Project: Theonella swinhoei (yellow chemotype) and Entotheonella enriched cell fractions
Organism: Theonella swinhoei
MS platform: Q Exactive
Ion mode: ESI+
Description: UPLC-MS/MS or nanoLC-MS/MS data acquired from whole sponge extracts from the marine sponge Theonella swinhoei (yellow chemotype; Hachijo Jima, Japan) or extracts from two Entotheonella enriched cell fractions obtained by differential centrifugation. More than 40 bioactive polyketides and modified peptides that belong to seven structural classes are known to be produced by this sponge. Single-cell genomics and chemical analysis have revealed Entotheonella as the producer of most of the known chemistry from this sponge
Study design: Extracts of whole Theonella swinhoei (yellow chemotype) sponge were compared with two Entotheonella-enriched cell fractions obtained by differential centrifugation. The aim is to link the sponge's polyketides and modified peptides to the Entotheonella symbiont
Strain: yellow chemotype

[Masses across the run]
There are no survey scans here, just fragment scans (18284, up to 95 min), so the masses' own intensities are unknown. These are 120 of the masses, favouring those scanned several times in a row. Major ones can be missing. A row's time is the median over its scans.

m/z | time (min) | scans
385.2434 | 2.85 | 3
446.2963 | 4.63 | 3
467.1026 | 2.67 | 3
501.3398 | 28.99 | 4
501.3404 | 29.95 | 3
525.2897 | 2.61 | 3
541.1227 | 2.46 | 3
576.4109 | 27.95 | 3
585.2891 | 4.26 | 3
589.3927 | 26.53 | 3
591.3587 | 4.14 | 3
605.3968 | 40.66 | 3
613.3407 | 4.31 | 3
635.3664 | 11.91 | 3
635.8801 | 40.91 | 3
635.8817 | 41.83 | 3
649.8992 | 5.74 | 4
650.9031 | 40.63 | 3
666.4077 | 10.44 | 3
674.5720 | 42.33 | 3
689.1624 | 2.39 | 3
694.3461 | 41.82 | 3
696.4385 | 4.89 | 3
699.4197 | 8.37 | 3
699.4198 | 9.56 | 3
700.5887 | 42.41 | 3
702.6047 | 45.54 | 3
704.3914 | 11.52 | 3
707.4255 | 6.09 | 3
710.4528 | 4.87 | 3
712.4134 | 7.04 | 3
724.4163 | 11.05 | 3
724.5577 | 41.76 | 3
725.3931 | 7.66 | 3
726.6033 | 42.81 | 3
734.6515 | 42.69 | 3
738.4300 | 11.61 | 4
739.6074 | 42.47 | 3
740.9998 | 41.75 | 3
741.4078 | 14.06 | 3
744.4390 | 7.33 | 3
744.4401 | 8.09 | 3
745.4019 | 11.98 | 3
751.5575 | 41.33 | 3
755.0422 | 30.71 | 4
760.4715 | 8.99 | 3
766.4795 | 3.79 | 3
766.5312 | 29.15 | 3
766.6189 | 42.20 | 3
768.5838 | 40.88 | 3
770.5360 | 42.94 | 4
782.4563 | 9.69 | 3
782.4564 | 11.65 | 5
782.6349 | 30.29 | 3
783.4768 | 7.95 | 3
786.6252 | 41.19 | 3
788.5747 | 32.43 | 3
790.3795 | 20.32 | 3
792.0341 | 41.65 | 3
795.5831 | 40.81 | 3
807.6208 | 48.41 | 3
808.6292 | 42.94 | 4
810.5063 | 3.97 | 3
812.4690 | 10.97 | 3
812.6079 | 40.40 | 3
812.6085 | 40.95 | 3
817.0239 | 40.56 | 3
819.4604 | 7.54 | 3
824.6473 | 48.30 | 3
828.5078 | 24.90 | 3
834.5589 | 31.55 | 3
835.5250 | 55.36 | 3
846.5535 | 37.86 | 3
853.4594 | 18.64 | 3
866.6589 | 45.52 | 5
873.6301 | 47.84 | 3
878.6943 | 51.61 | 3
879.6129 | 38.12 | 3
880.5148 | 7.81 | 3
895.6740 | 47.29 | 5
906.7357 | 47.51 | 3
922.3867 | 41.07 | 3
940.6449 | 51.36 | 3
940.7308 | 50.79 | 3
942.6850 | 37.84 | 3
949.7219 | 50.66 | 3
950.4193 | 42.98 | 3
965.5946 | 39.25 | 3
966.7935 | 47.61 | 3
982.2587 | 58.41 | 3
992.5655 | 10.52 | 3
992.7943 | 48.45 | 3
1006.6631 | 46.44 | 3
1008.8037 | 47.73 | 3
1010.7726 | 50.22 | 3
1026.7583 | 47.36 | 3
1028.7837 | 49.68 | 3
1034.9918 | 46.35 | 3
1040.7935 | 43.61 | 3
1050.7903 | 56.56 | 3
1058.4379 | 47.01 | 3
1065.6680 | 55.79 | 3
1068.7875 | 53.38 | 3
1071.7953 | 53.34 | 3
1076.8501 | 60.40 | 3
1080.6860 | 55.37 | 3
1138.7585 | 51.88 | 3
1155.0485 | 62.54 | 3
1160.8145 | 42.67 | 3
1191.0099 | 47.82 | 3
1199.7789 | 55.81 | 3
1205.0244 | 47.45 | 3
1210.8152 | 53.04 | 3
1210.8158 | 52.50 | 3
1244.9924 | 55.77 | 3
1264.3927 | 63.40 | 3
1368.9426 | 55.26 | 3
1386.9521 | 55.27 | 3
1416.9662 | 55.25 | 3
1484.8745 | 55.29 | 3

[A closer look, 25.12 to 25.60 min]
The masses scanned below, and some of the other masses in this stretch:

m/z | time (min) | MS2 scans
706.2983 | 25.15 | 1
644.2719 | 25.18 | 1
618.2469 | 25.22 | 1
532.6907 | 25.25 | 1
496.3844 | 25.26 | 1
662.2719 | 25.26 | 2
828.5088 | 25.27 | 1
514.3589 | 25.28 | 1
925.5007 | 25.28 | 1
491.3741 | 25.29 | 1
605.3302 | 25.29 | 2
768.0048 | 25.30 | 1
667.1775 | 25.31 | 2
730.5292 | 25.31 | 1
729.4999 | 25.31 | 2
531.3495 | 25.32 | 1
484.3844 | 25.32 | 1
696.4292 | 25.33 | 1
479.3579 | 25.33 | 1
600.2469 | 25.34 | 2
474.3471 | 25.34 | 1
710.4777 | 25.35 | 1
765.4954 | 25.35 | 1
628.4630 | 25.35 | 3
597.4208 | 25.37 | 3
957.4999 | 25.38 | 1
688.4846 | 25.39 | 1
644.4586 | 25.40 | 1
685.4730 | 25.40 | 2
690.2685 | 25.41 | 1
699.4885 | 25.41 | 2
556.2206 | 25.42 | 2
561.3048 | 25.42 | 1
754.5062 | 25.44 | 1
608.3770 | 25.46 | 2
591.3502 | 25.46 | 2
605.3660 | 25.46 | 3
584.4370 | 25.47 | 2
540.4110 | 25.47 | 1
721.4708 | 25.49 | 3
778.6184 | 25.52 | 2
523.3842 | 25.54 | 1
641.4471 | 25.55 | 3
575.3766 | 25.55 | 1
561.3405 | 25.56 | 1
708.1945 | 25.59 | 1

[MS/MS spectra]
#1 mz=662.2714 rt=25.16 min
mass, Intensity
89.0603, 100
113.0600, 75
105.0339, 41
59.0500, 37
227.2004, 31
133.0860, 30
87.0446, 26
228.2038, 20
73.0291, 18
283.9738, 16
Small ions: 89.0603 C4H9O2+, 87.0446 C4H7O2+, 73.0291 C3H5O2+, 59.0500 C3H7O+. Commonly read as 89.0603 (polyethylene glycol unit), though other structures fit.

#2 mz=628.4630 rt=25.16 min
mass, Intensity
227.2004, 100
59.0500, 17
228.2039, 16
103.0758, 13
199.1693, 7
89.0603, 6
Ion C31H66NO11+, likely [M+NH4]+ of C31H62O11; structure open. Estimated probability 0.97.
Possible structures for C31H62O11 [M+NH4]+ (probability): CCCCCCCCCCCC(=O)OCCOCCOCCOCCOCCOCCOCCOCCOCCOC (0.59); not listed (0.41)
Peak assignments: 227.2004: C14H27O2+; 199.1693: C12H23O2+; 103.0758: C5H11O2+; 89.0603: C4H9O2+; 59.0500: C3H7O+

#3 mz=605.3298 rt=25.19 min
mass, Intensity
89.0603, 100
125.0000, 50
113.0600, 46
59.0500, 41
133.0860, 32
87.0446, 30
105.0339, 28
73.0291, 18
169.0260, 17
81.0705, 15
Small ions: 89.0603 C4H9O2+, 87.0446 C4H7O2+, 81.0705 C6H9+, 73.0291 C3H5O2+, 59.0500 C3H7O+. Commonly read as 89.0603 (polyethylene glycol unit), though other structures fit.

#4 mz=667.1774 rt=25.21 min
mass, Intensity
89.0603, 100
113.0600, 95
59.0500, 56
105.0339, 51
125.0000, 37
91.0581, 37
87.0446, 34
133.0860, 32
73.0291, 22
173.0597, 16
Small ions: 89.0603 C4H9O2+, 87.0446 C4H7O2+, 73.0291 C3H5O2+, 59.0500 C3H7O+. Commonly read as 89.0603 (polyethylene glycol unit), though other structures fit.

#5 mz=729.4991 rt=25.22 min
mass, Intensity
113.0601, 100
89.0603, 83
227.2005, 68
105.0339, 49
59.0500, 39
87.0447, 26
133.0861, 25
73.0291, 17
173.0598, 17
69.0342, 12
Tentatively CCCCCCCCCCCC(=O)OCCOCCOCCOCCOCCOCCOCCOCCOCCOCCOCCOCCO or a related isomer (C36H72O14, [M+H]+). Estimated probability 0.50.
Possible structures for C36H72O14 [M+H]+ (probability): CCCCCCCCCCCC(=O)OCCOCCOCCOCCOCCOCCOCCOCCOCCOCCOCCOCCO (0.37); not listed (0.63)
Peak assignments: 227.2005: C14H27O2+; 113.0601: C6H9O2+; 105.0339: C7H5O+; 89.0603: C4H9O2+; 87.0447: C4H7O2+; 73.0291: C3H5O2+; 69.0342: C4H5O+; 59.0500: C3H7O+

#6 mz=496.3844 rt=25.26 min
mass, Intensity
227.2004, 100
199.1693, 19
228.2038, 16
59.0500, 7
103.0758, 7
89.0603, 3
Tentatively CCCCCCCCCCCC(=O)OCCOCCOCCOCCOCCOCCOC or a related isomer (C25H50O8, [M+NH4]+). Estimated probability 0.60. Class: Fatty Acyls.
Peak assignments: 227.2004: C14H27O2+; 199.1693: C12H23O2+; 103.0758: C5H11O2+; 59.0500: C3H7O+

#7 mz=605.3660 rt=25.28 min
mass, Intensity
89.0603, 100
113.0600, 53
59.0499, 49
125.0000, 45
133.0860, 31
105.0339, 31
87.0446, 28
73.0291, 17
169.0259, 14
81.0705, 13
Tentatively CCCCCCCCCCCC(=O)OCCOCCOCCOCCOCCOCCOCCOCCOC or a related isomer (C29H58O10, [M+K]+). Another ion of the same compound would help confirm this. Estimated probability 0.55.
Peak assignments: 169.0259: C6H10KO3+; 125.0000: C4H6KO2+; 113.0600: C6H9O2+; 105.0339: C7H5O+; 89.0603: C4H9O2+; 87.0446: C4H7O2+; 81.0705: C6H9+; 73.0291: C3H5O2+; 59.0499: C3H7O+

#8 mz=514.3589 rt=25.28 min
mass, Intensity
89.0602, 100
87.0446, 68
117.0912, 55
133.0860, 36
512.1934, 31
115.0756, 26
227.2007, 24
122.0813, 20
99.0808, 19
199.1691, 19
Ion formula probably C24H52NO10+. This spectrum alone may not be enough to confirm it. Estimated probability 0.59.
Peak assignments: 227.2007: C14H27O2+; 199.1691: C12H23O2+; 117.0912: C6H13O2+; 115.0756: C6H11O2+; 99.0808: C6H11O+; 89.0602: C4H9O2+; 87.0446: C4H7O2+

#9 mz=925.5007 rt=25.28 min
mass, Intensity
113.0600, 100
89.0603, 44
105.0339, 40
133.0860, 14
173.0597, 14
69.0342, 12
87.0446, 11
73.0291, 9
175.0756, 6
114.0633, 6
Small ions: 89.0603 C4H9O2+, 87.0446 C4H7O2+, 73.0291 C3H5O2+. Commonly read as 89.0603 (polyethylene glycol unit), though other structures fit.

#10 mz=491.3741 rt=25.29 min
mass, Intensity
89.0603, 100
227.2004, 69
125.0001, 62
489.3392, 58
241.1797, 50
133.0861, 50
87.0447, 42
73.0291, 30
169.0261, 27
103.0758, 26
Ion formula probably C28H52NaO5+. This spectrum alone may not be enough to confirm it. Estimated probability 0.68.
Peak assignments: 227.2004: C14H27O2+; 103.0758: C5H11O2+; 87.0447: C4H7O2+; 73.0291: C3H5O2+

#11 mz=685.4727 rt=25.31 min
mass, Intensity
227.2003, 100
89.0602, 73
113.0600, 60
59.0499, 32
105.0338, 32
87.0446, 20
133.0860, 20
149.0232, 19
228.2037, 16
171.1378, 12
Ion C34H69O13+, likely [M+H]+ of C34H68O13; structure open. Estimated probability 0.78.
Possible structures for C34H68O13 [M+H]+ (probability): CCCCCCCCCCCC(=O)OCCOCCOCCOCCOCCOCCOCCOCCOCCOCCOCCO (0.54); not listed (0.46)
Peak assignments: 227.2003: C14H27O2+; 171.1378: C10H19O2+; 113.0600: C6H9O2+; 105.0338: C7H5O+; 89.0602: C4H9O2+; 87.0446: C4H7O2+; 59.0499: C3H7O+

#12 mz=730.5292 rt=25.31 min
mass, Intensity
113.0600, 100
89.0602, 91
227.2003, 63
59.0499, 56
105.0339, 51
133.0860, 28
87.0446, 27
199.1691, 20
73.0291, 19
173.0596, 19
Ion formula probably C36H76NO13+. Estimated probability 0.51.
Possible structures for C36H72O13 [M+NH4]+ (probability): CCCCCCCCCCCC(=O)OCCOCCOCCOCCOCCOCCOCCOCCOCCOCCOCCOCC (0.13); not listed (0.87)
Peak assignments: 227.2003: C14H27O2+; 199.1691: C12H23O2+; 113.0600: C6H9O2+; 105.0339: C7H5O+; 89.0602: C4H9O2+; 87.0446: C4H7O2+; 73.0291: C3H5O2+; 59.0499: C3H7O+

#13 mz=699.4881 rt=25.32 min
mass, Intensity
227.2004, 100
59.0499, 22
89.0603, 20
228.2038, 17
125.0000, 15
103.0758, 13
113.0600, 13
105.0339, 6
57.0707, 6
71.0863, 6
Tentatively CCCCCCCCCCCC(=O)OCCOCCOCCOCCOCCOCCOCCOCCOCCOCCOCCOC or a related isomer (C35H70O13, [M+H]+). Estimated probability 0.67.
Peak assignments: 227.2004: C14H27O2+; 113.0600: C6H9O2+; 105.0339: C7H5O+; 103.0758: C5H11O2+; 89.0603: C4H9O2+; 71.0863: C5H11+; 59.0499: C3H7O+; 57.0707: C4H9+

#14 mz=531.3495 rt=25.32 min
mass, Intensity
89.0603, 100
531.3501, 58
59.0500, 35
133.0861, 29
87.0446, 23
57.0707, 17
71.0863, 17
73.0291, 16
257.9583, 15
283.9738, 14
Tentatively CCCCCCCCCCCC(=O)OCCOCCOCCOCCOCCOCCOCCO or a related isomer (C26H52O9, [M+Na]+). Another ion of the same compound would help confirm this. Estimated probability 0.53.
Peak assignments: 531.3501: C26H52NaO9+ (precursor); 89.0603: C4H9O2+; 87.0446: C4H7O2+; 73.0291: C3H5O2+; 71.0863: C5H11+; 59.0500: C3H7O+; 57.0707: C4H9+

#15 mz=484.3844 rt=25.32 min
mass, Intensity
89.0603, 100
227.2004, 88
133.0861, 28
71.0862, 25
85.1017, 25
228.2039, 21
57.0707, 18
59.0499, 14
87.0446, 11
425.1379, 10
Tentatively CCCCCCCCCCOCCOCCOCCOCCOCCOCCOCCO or a related isomer (C24H50O8, [M+NH4]+). Estimated probability 0.50.
Possible structures for C24H50O8 [M+NH4]+ (probability): CCCCCCCCCCOCCOCCOCCOCCOCCOCCOCCO (0.21); not listed (0.79)
Peak assignments: 227.2004: C14H27O2+; 89.0603: C4H9O2+; 87.0446: C4H7O2+; 85.1017: C6H13+; 71.0862: C5H11+; 59.0499: C3H7O+; 57.0707: C4H9+

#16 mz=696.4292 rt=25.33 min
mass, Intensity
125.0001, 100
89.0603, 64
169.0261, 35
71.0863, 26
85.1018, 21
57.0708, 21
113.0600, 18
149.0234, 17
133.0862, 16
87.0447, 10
Small ions: 89.0603 C4H9O2+, 87.0447 C4H7O2+, 85.1018 C6H13+, 71.0863 C5H11+, 57.0708 C4H9+. Commonly read as 89.0603 (polyethylene glycol unit), though other structures fit.

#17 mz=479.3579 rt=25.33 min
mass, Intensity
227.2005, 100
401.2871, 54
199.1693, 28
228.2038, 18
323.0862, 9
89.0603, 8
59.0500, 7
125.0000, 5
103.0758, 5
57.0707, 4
Appears at about the same time as scan 6, and together they fit one molecule, C25H50O8, as [M+NH4]+ there and [M+H]+ here. Tentatively CCCCCCCCCCCC(=O)OCCOCCOCCOCCOCCOCCOC or a related isomer (C25H50O8, [M+H]+). Estimated probability 0.51.
Possible structures for C25H50O8 [M+H]+ (probability): CCCCCCCCCCCC(=O)OCCOCCOCCOCCOCCOCCOC (0.41); not listed (0.59)
Peak assignments: 401.2871: C22H41O6+; 227.2005: C14H27O2+; 199.1693: C12H23O2+; 103.0758: C5H11O2+; 89.0603: C4H9O2+; 59.0500: C3H7O+

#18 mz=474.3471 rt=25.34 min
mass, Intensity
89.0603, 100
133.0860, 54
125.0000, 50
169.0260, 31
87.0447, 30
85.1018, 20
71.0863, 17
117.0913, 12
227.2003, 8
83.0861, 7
Small ions: 89.0603 C4H9O2+, 87.0447 C4H7O2+, 85.1018 C6H13+, 83.0861 C6H11+, 71.0863 C5H11+. Commonly read as 89.0603 (polyethylene glycol unit), though other structures fit.

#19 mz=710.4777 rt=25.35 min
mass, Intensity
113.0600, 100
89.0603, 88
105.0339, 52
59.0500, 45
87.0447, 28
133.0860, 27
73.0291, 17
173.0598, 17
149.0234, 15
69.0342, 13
Small ions: 89.0603 C4H9O2+, 87.0447 C4H7O2+, 73.0291 C3H5O2+, 59.0500 C3H7O+. Commonly read as 89.0603 (polyethylene glycol unit), though other structures fit. Candidate ion formulas, none certain: C39H69NO8P+, score 0.24.

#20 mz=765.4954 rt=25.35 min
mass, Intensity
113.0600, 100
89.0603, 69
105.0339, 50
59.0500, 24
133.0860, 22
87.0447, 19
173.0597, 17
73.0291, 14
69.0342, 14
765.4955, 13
Tentatively CCCCCCCCCCCC(=O)OCCOCCOCCOCCOCCOCCOCCOCCOCCOCCOCCOCCOC or a related isomer (C37H74O14, [M+Na]+). Estimated probability 0.62. Class: Fatty Acyls. Another ion of the same compound would help confirm this.
Peak assignments: 765.4955: C37H74NaO14+ (precursor); 113.0600: C6H9O2+; 105.0339: C7H5O+; 89.0603: C4H9O2+; 87.0447: C4H7O2+; 73.0291: C3H5O2+; 69.0342: C4H5O+; 59.0500: C3H7O+

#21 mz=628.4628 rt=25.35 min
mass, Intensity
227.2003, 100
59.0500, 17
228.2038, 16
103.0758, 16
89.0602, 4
Ion C31H66NO11+, likely [M+NH4]+ of C31H62O11; structure open. Estimated probability 0.97.
Possible structures for C31H62O11 [M+NH4]+ (probability): CCCCCCCCCCCC(=O)OCCOCCOCCOCCOCCOCCOCCOCCOCCOC (0.59); not listed (0.41)
Peak assignments: 227.2003: C14H27O2+; 103.0758: C5H11O2+; 89.0602: C4H9O2+; 59.0500: C3H7O+

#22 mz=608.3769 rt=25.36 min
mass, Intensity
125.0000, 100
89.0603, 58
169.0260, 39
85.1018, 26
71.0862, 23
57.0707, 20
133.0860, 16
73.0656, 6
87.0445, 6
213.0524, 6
Ion formula C28H59KNO10+; adduct and structure open. Another ion of the same compound would help confirm this. Estimated probability 0.93.
Peak assignments: 213.0524: C8H14KO4+; 169.0260: C6H10KO3+; 125.0000: C4H6KO2+; 89.0603: C4H9O2+; 87.0445: C4H7O2+; 85.1018: C6H13+; 73.0656: C4H9O+; 71.0862: C5H11+; 57.0707: C4H9+

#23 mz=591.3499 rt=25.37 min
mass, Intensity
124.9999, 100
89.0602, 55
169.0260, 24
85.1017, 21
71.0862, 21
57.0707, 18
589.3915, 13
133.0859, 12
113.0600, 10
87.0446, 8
Tentatively CCCCCCCCCCCC(=O)OCCOCCOCCOCCOCCOCCOCCOCCO or a related isomer (C28H56O10, [M+K]+). Estimated probability 0.69. Class: Fatty Acyls. Another ion of the same compound would help confirm this.
Peak assignments: 169.0260: C6H10KO3+; 124.9999: C4H6KO2+; 113.0600: C6H9O2+; 89.0602: C4H9O2+; 87.0446: C4H7O2+; 85.1017: C6H13+; 71.0862: C5H11+; 57.0707: C4H9+

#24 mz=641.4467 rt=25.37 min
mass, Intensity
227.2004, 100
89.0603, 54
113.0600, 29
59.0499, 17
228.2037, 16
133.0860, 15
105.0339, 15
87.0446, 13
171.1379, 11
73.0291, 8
Ion formula probably C32H65O12+. Estimated probability 0.51.
Possible structures for C32H64O12 [M+H]+ (probability): CCCCCCCCCCCC(=O)OCCOCCOCCOCCOCCOCCOCCOCCOCCOCCO (0.21); not listed (0.79)
Peak assignments: 227.2004: C14H27O2+; 171.1379: C10H19O2+; 113.0600: C6H9O2+; 105.0339: C7H5O+; 89.0603: C4H9O2+; 87.0446: C4H7O2+; 73.0291: C3H5O2+; 59.0499: C3H7O+

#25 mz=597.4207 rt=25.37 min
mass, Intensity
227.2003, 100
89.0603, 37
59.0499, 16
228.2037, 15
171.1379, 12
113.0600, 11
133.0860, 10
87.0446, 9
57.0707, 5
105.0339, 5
Ion formula probably C30H61O11+. Estimated probability 0.68.
Possible structures for C30H60O11 [M+H]+ (probability): CCCCCCCCCCCC(=O)OCCOCCOCCOCCOCCOCCOCCOCCOCCO (0.28); not listed (0.72)
Peak assignments: 227.2003: C14H27O2+; 171.1379: C10H19O2+; 113.0600: C6H9O2+; 105.0339: C7H5O+; 89.0603: C4H9O2+; 87.0446: C4H7O2+; 59.0499: C3H7O+; 57.0707: C4H9+

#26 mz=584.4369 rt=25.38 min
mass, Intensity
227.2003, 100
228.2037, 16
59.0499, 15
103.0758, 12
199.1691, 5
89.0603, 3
[M+NH4]+ of C29H58O10; probably CCCCCCCCCCCC(=O)OCCOCCOCCOCCOCCOCCOCCOCCOC or a near isomer. Estimated probability 0.73. Class: Fatty Acyls.
Peak assignments: 227.2003: C14H27O2+; 199.1691: C12H23O2+; 103.0758: C5H11O2+; 59.0499: C3H7O+

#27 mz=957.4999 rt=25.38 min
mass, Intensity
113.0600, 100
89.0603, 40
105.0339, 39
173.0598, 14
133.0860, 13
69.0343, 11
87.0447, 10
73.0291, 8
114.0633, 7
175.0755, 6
Small ions: 89.0603 C4H9O2+, 87.0447 C4H7O2+, 73.0291 C3H5O2+. Commonly read as 89.0603 (polyethylene glycol unit), though other structures fit.

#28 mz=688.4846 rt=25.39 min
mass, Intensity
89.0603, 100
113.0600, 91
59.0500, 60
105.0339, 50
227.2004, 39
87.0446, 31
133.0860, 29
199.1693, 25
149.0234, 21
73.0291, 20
Small ions: 89.0603 C4H9O2+, 87.0446 C4H7O2+, 73.0291 C3H5O2+, 59.0500 C3H7O+. Commonly read as 89.0603 (polyethylene glycol unit), though other structures fit.

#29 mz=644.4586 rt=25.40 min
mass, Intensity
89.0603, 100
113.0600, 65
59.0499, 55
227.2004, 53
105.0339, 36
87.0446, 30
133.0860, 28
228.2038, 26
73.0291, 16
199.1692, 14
Ion formula probably C31H66NO12+. This spectrum alone may not be enough to confirm it. Estimated probability 0.63.
Peak assignments: 227.2004: C14H27O2+; 199.1692: C12H23O2+; 113.0600: C6H9O2+; 105.0339: C7H5O+; 89.0603: C4H9O2+; 87.0446: C4H7O2+; 73.0291: C3H5O2+; 59.0499: C3H7O+

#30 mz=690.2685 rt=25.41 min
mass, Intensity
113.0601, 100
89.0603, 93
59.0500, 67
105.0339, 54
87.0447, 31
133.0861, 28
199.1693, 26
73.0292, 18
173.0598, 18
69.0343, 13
Small ions: 89.0603 C4H9O2+, 87.0447 C4H7O2+, 73.0292 C3H5O2+, 59.0500 C3H7O+. Commonly read as 89.0603 (polyethylene glycol unit), though other structures fit. Candidate ion formulas, none certain: C41H40NO9+, score 0.09.

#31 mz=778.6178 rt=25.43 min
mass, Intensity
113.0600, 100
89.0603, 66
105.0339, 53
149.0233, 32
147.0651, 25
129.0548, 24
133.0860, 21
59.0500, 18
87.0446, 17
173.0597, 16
Small ions: 89.0603 C4H9O2+, 87.0446 C4H7O2+, 59.0500 C3H7O+. Commonly read as 89.0603 (polyethylene glycol unit), though other structures fit.

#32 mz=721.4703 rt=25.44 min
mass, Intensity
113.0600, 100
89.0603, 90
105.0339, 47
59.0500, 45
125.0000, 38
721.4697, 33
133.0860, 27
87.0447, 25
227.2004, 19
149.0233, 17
Tentatively CCCCCCCCCCCC(=O)OCCOCCOCCOCCOCCOCCOCCOCCOCCOCCOCCOC or a related isomer (C35H70O13, [M+Na]+). Another ion of the same compound would help confirm this. Estimated probability 0.56.
Peak assignments: 721.4697: C35H70NaO13+ (precursor); 227.2004: C14H27O2+; 113.0600: C6H9O2+; 105.0339: C7H5O+; 89.0603: C4H9O2+; 87.0447: C4H7O2+; 59.0500: C3H7O+

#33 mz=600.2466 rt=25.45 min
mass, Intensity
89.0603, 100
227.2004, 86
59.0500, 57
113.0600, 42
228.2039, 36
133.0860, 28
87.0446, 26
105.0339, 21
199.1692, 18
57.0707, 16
Small ions: 89.0603 C4H9O2+, 87.0446 C4H7O2+, 59.0500 C3H7O+, 57.0707 C4H9+. Commonly read as 89.0603 (polyethylene glycol unit), though other structures fit. Candidate ion formulas, none certain: C24H42NO16+, score 0.10.

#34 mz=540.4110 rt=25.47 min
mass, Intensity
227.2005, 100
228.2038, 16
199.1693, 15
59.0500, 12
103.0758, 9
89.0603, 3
Ion C27H58NO9+, likely [M+NH4]+ of C27H54O9; structure open. Estimated probability 0.93. Class: Fatty Acyls.
Possible structures for C27H54O9 [M+NH4]+ (probability): CCCCCCCCCCCC(=O)OCCOCCOCCOCCOCCOCCOCCOC (0.54); not listed (0.46)
Peak assignments: 227.2005: C14H27O2+; 199.1693: C12H23O2+; 103.0758: C5H11O2+; 59.0500: C3H7O+

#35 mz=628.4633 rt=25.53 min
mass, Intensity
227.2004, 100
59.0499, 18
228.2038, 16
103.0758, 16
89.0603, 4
Ion C31H66NO11+, likely [M+NH4]+ of C31H62O11; structure open. Estimated probability 0.97.
Possible structures for C31H62O11 [M+NH4]+ (probability): CCCCCCCCCCCC(=O)OCCOCCOCCOCCOCCOCCOCCOCCOCCOC (0.59); not listed (0.41)
Peak assignments: 227.2004: C14H27O2+; 103.0758: C5H11O2+; 59.0499: C3H7O+

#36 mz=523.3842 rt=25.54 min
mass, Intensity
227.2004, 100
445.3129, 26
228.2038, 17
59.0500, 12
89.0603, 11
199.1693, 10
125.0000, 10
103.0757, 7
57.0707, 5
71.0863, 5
Tentatively CCCCCCCCCCCC(=O)OCCOCCOCCOCCOCCOCCOCCOC or a related isomer (C27H54O9, [M+H]+). Estimated probability 0.51.
Possible structures for C27H54O9 [M+H]+ (probability): CCCCCCCCCCCC(=O)OCCOCCOCCOCCOCCOCCOCCOC (0.38); not listed (0.62)
Peak assignments: 445.3129: C24H45O7+; 227.2004: C14H27O2+; 199.1693: C12H23O2+; 103.0757: C5H11O2+; 89.0603: C4H9O2+; 71.0863: C5H11+; 59.0500: C3H7O+; 57.0707: C4H9+

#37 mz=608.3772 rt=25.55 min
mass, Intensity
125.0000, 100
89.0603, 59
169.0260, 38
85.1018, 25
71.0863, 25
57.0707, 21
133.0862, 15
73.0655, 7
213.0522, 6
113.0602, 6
Ion formula C28H59KNO10+; adduct and structure open. Another ion of the same compound would help confirm this. Estimated probability 0.93.
Peak assignments: 213.0522: C8H14KO4+; 169.0260: C6H10KO3+; 125.0000: C4H6KO2+; 113.0602: C6H9O2+; 89.0603: C4H9O2+; 85.1018: C6H13+; 73.0655: C4H9O+; 71.0863: C5H11+; 57.0707: C4H9+

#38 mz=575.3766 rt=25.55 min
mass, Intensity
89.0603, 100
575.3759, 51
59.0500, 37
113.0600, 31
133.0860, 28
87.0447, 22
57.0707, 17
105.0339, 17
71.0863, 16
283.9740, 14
Ion C28H56NaO10+, likely [M+Na]+ of C28H56O10; structure open. Estimated probability 0.79.
Possible structures for C28H56O10 [M+Na]+ (probability): CCCCCCCCCCCC(=O)OCCOCCOCCOCCOCCOCCOCCOCCO (0.14); not listed (0.86)
Peak assignments: 575.3759: C28H56NaO10+ (precursor); 113.0600: C6H9O2+; 105.0339: C7H5O+; 89.0603: C4H9O2+; 87.0447: C4H7O2+; 71.0863: C5H11+; 59.0500: C3H7O+; 57.0707: C4H9+

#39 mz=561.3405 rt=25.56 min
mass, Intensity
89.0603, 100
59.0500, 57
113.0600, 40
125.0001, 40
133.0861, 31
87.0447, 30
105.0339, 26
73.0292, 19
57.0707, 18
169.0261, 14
Tentatively CCCCCCCCCCCC(=O)OCCOCCOCCOCCOCCOCCOCCOC or a related isomer (C27H54O9, [M+K]+). Another ion of the same compound would help confirm this. Estimated probability 0.59.
Peak assignments: 169.0261: C6H10KO3+; 125.0001: C4H6KO2+; 113.0600: C6H9O2+; 105.0339: C7H5O+; 89.0603: C4H9O2+; 87.0447: C4H7O2+; 73.0292: C3H5O2+; 59.0500: C3H7O+; 57.0707: C4H9+

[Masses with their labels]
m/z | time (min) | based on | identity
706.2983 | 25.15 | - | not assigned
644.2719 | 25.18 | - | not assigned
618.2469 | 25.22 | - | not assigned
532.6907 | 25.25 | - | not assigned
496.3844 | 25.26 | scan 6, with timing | probably [M+NH4]+ of the molecule that gives 479.3579 (tentatively CCCCCCCCCCCC(=O)OCCOCCOCCOCCOCCOCCOC or an isomer), usually a lab contaminant
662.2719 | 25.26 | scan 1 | not assigned
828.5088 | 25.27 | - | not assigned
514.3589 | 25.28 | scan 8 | tentatively C24H52NO10+
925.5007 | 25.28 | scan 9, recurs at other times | not assigned (perhaps background, or a peak's tail)
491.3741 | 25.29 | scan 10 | tentatively C28H52NaO5+
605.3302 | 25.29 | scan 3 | not assigned
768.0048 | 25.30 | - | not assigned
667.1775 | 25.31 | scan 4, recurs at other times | not assigned (perhaps background, or a peak's tail)
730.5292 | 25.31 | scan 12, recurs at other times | tentatively C36H76NO13+ (perhaps background, or a peak's tail)
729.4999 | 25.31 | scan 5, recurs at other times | tentatively CCCCCCCCCCCC(=O)OCCOCCOCCOCCOCCOCCOCCOCCOCCOCCOCCOCCO or an isomer, C36H72O14 [M+H]+, usually a lab contaminant (perhaps background, or a peak's tail)
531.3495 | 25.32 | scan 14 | tentatively CCCCCCCCCCCC(=O)OCCOCCOCCOCCOCCOCCOCCO or an isomer, C26H52O9 [M+Na]+, usually a lab contaminant
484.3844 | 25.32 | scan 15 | tentatively CCCCCCCCCCOCCOCCOCCOCCOCCOCCOCCO or an isomer, C24H50O8 [M+NH4]+, usually a lab contaminant
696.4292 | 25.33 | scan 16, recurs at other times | not assigned (perhaps background, or a peak's tail)
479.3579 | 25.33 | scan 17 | tentatively CCCCCCCCCCCC(=O)OCCOCCOCCOCCOCCOCCOC or an isomer, C25H50O8 [M+H]+, usually a lab contaminant
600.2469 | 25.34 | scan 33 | not assigned
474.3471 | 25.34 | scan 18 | not assigned
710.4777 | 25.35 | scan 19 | not assigned
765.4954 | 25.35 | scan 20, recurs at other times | tentatively CCCCCCCCCCCC(=O)OCCOCCOCCOCCOCCOCCOCCOCCOCCOCCOCCOCCOC or an isomer, C37H74O14 [M+Na]+, usually a lab contaminant (perhaps background, or a peak's tail)
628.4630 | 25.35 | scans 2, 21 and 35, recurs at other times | probably C31H62O11 [M+NH4]+ (perhaps background, or a peak's tail)
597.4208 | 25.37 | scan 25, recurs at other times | tentatively C30H61O11+ (perhaps background, or a peak's tail)
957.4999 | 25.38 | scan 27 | not assigned
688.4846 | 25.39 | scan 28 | not assigned
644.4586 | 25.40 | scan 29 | tentatively C31H66NO12+
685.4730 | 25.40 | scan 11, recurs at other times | probably C34H68O13 [M+H]+ (perhaps background, or a peak's tail)
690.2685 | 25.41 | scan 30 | not assigned
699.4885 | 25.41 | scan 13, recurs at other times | tentatively CCCCCCCCCCCC(=O)OCCOCCOCCOCCOCCOCCOCCOCCOCCOCCOCCOC or an isomer, C35H70O13 [M+H]+, usually a lab contaminant (perhaps background, or a peak's tail)
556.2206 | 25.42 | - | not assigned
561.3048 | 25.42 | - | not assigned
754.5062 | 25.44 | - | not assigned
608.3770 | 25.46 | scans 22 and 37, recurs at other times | probably C28H59KNO10+ (perhaps background, or a peak's tail)
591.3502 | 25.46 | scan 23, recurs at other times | tentatively CCCCCCCCCCCC(=O)OCCOCCOCCOCCOCCOCCOCCOCCO or an isomer, C28H56O10 [M+K]+, usually a lab contaminant (perhaps background, or a peak's tail)
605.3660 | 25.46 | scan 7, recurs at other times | tentatively CCCCCCCCCCCC(=O)OCCOCCOCCOCCOCCOCCOCCOCCOC or an isomer, C29H58O10 [M+K]+, usually a lab contaminant (perhaps background, or a peak's tail)
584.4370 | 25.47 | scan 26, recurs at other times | likely CCCCCCCCCCCC(=O)OCCOCCOCCOCCOCCOCCOCCOCCOC or an isomer, C29H58O10 [M+NH4]+, usually a lab contaminant (perhaps background, or a peak's tail)
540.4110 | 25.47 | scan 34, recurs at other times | probably C27H54O9 [M+NH4]+ (perhaps background, or a peak's tail)
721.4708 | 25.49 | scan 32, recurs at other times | tentatively CCCCCCCCCCCC(=O)OCCOCCOCCOCCOCCOCCOCCOCCOCCOCCOCCOC or an isomer, C35H70O13 [M+Na]+, usually a lab contaminant (perhaps background, or a peak's tail)
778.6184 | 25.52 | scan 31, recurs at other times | not assigned (perhaps background, or a peak's tail)
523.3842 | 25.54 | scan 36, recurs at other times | tentatively CCCCCCCCCCCC(=O)OCCOCCOCCOCCOCCOCCOCCOC or an isomer, C27H54O9 [M+H]+, usually a lab contaminant (perhaps background, or a peak's tail)
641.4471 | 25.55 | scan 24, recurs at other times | tentatively C32H65O12+ (perhaps background, or a peak's tail)
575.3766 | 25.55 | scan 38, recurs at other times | probably C28H56O10 [M+Na]+ (perhaps background, or a peak's tail)
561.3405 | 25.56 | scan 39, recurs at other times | tentatively CCCCCCCCCCCC(=O)OCCOCCOCCOCCOCCOCCOCCOC or an isomer, C27H54O9 [M+K]+, usually a lab contaminant (perhaps background, or a peak's tail)
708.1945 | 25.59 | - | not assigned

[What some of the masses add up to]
- At 25.33 min, 2 masses probably come from one molecule, tentatively CCCCCCCCCCCC(=O)OCCOCCOCCOCCOCCOCCOC or an isomer (C25H50O8), usually a lab contaminant: 479.3579 [M+H]+ and 496.3844 [M+NH4]+.